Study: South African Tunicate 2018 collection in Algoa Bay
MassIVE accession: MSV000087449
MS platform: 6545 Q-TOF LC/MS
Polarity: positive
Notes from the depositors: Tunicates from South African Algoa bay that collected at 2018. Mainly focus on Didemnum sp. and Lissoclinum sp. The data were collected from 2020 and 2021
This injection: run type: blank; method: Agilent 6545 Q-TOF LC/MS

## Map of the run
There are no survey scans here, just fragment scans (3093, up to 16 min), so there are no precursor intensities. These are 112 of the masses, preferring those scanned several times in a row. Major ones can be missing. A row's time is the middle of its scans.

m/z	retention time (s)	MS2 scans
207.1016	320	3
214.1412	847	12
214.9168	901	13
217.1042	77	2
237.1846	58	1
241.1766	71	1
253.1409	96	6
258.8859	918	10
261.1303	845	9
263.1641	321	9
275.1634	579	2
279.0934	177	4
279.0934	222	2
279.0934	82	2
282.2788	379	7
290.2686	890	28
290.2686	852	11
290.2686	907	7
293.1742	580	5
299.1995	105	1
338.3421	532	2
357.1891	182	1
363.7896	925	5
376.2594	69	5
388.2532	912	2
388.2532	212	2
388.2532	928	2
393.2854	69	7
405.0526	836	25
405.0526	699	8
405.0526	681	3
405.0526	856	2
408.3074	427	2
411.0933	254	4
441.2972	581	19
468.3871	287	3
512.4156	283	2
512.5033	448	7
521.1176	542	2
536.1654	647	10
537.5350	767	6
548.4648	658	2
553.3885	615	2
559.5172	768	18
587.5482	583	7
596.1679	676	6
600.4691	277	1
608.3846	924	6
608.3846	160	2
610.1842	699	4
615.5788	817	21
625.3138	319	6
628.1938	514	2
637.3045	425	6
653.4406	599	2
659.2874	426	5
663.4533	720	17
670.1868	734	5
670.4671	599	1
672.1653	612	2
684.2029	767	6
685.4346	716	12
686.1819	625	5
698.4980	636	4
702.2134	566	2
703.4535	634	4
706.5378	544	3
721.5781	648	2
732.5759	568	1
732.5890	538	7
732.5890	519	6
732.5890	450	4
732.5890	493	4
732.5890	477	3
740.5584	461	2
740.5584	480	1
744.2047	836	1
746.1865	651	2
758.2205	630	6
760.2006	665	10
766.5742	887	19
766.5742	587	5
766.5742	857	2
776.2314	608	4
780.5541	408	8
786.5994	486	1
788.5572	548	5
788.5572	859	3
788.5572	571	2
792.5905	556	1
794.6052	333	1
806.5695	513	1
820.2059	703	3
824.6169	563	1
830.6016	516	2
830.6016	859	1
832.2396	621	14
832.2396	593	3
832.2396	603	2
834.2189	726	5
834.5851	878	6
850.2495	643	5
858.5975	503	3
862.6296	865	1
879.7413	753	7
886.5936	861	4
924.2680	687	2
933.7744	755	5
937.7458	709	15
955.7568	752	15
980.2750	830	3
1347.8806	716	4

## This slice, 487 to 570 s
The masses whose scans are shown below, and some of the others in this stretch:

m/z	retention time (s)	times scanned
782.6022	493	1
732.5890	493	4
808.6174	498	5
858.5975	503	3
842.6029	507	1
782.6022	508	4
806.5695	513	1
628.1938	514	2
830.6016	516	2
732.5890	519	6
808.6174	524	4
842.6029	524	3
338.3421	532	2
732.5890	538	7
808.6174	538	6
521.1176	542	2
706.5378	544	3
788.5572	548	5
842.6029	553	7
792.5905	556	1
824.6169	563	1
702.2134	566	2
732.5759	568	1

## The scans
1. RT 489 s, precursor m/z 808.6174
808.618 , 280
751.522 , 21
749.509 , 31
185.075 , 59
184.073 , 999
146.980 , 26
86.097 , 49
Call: Tentative composition C47H87NO7P+.

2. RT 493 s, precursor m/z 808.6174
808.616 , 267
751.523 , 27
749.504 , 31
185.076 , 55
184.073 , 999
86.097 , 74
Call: Peaks explained: 184.073 C5H15NO4P+, 86.097 C5H12N+. Tentative composition C47H87NO7P+. Estimated probability 0.87.

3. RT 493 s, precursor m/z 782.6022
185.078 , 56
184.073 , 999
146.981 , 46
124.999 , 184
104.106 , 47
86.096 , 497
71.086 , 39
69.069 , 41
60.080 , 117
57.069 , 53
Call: Assigned ions: 184.073 C5H15NO4P+, 86.096 C5H12N+. Tentative composition C45H85NO7P+.

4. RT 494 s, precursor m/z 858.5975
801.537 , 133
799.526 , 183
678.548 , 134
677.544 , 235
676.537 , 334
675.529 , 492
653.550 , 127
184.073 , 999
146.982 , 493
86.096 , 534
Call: Fragment formulas: 146.982 C2H5NaO4P+, 86.096 C5H12N+. Tentative composition C48H86NNaO8P+. Estimated probability 0.79.

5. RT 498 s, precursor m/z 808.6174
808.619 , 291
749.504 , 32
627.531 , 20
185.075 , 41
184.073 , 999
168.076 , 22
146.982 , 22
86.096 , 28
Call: Tentative composition C47H87NO7P+.

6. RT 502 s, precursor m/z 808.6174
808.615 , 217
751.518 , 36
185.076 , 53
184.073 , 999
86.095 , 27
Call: Tentative composition C47H87NO7P+. Estimated probability 0.87.

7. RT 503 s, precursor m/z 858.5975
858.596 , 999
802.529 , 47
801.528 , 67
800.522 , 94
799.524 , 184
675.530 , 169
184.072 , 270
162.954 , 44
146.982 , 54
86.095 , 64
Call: Tentative composition C48H86NNaO8P+. Estimated probability 0.74.

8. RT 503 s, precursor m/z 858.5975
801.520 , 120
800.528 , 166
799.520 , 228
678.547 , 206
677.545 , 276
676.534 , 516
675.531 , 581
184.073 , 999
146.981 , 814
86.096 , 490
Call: Peaks explained: 146.981 C2H5NaO4P+, 86.096 C5H12N+. Tentative composition C48H86NNaO8P+. Estimated probability 0.81.

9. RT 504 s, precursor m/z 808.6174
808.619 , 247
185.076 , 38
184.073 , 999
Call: Tentative composition C47H87NO7P+. Estimated probability 0.87.

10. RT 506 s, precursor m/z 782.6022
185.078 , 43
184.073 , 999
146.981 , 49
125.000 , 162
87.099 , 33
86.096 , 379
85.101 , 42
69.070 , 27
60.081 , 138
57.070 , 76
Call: Tentative composition C45H85NO7P+.

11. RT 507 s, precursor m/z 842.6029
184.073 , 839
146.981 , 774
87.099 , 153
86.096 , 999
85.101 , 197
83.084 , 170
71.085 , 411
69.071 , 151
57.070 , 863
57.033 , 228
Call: Tentative composition C48H86NNaO7P+. A better scan would help confirm this. Estimated probability 0.69.

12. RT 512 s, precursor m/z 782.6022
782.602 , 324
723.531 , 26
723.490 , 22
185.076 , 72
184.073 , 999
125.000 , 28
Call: Tentative composition C45H85NO7P+. Estimated probability 0.85.

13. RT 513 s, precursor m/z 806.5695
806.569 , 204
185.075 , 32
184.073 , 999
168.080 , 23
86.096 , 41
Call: Assigned ions: 184.073 C5H15NO4P+, 86.096 C5H12N+. PC 38:6, C46H80NO8P, [M+H]+; phosphatidylcholine by its class-specific fragments.

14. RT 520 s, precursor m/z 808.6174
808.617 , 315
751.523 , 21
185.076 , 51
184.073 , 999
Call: Tentative composition C47H87NO7P+. Estimated probability 0.87.

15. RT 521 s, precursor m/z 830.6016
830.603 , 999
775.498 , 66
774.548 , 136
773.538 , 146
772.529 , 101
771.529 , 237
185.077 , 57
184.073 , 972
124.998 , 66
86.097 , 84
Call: Tentative composition C47H86NNaO7P+. This ion alone may not settle the call. Estimated probability 0.84.

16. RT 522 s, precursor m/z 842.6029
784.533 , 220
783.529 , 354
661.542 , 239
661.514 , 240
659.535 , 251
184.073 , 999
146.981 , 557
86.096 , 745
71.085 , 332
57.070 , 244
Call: Tentative composition C48H86NNaO7P+. Estimated probability 0.51.

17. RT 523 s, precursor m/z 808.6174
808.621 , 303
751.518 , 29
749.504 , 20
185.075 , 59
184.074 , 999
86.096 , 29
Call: Tentative composition C47H87NO7P+. Estimated probability 0.87.

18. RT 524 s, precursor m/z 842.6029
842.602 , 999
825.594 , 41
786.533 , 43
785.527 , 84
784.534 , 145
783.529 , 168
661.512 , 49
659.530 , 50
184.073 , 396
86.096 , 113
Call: Tentative composition C48H86NNaO7P+. A better scan would help confirm this. Estimated probability 0.69.

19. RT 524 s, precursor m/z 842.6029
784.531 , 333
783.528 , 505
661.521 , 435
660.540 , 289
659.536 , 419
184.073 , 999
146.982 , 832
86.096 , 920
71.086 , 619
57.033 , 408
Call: Fragments: 783.528 C45H77NaO7P+, 146.982 C2H5NaO4P+, 86.096 C5H12N+, 71.086 C5H11+, 57.033 C3H5O+. Tentative composition C48H86NNaO7P+. Estimated probability 0.51.

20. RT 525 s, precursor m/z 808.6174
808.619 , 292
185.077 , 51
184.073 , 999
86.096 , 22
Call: Tentative composition C47H87NO7P+. Estimated probability 0.87. Class: Glycerophospholipids.

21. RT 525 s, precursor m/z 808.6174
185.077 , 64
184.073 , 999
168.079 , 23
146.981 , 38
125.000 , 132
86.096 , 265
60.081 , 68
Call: Tentative composition C47H87NO7P+.

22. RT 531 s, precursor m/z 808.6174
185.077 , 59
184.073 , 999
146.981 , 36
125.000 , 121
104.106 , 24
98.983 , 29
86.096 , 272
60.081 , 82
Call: Assigned product ions: 184.073 C5H15NO4P+, 125.000 C2H6O4P+, 86.096 C5H12N+. Tentative composition C47H87NO7P+.

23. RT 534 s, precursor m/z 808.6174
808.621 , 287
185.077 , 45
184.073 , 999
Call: Tentative composition C47H87NO7P+. Estimated probability 0.87.

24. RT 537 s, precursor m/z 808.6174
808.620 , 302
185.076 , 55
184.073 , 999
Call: Tentative composition C47H87NO7P+. Estimated probability 0.87.

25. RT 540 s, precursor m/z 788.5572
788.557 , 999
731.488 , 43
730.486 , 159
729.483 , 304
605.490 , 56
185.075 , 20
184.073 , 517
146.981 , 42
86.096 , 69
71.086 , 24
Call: Tentative composition C44H80NNaO7P+. Estimated probability 0.58.

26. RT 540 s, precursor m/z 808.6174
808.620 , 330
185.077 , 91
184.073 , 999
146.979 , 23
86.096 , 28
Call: Tentative composition C47H87NO7P+.

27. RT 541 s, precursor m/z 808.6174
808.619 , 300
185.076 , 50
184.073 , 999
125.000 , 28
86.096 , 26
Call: Tentative composition C47H87NO7P+. Estimated probability 0.87.

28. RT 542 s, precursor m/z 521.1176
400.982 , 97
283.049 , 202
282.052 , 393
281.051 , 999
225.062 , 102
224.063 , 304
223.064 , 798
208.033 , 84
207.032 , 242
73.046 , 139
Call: Reads as siloxane background ion. Estimated probability 0.95.

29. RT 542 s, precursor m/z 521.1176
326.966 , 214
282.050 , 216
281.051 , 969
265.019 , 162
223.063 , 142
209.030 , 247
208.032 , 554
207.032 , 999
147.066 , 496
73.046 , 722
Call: Reads as siloxane background ion. Estimated probability 0.95.

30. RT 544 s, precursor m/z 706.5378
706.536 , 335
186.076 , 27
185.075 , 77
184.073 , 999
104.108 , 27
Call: Fragments are those of a phosphatidylcholine. Mass fits PC 30:0, C38H76NO8P, as [M+H]+.

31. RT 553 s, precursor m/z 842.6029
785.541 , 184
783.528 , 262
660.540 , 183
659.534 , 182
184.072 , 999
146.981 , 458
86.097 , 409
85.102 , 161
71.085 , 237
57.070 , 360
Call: Assigned product ions: 146.981 C2H5NaO4P+, 86.097 C5H12N+, 57.070 C4H9+. Tentative composition C48H86NNaO7P+. Estimated probability 0.51.

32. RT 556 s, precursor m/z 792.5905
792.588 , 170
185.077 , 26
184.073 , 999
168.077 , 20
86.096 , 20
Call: Probably PC O-38:6, C46H82NO7P, as [M+H]+. Estimated probability 0.86.

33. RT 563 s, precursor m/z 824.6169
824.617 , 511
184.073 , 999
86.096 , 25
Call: Level 4: C47H87NO8P+.

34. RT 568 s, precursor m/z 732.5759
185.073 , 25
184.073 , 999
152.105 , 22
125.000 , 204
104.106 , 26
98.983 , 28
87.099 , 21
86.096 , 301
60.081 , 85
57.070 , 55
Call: Fragments with one fitting formula: 86.096 C5H12N+, 60.081 C3H10N+, 57.070 C4H9+.

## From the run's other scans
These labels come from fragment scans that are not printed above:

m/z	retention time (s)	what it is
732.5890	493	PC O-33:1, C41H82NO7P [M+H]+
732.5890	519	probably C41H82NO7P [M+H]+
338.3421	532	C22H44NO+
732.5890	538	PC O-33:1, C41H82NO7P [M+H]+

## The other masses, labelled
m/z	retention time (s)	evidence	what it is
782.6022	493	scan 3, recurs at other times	tentatively C45H85NO7P+ (perhaps background, or a peak's tail)
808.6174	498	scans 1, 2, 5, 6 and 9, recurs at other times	tentatively C47H87NO7P+ (perhaps background, or a peak's tail)
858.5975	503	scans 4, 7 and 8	tentatively C48H86NNaO8P+
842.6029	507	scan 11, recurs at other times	tentatively C48H86NNaO7P+ (perhaps background, or a peak's tail)
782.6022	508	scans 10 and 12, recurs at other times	tentatively C45H85NO7P+ (perhaps background, or a peak's tail)
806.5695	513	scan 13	PC 38:6, C46H80NO8P [M+H]+
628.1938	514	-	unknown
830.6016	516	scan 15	tentatively C47H86NNaO7P+
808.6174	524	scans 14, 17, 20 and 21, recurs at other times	tentatively C47H87NO7P+ (perhaps background, or a peak's tail)
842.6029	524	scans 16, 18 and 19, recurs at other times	tentatively C48H86NNaO7P+ (perhaps background, or a peak's tail)
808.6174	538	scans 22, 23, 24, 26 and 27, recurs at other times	tentatively C47H87NO7P+ (perhaps background, or a peak's tail)
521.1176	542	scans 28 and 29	probably a siloxane background ion
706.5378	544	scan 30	PC 30:0, C38H76NO8P [M+H]+
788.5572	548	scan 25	tentatively C44H80NNaO7P+
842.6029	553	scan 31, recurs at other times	tentatively C48H86NNaO7P+ (perhaps background, or a peak's tail)
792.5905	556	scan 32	likely PC O-38:6, C46H82NO7P [M+H]+
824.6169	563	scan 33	C47H87NO8P+
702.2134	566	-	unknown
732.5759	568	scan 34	unknown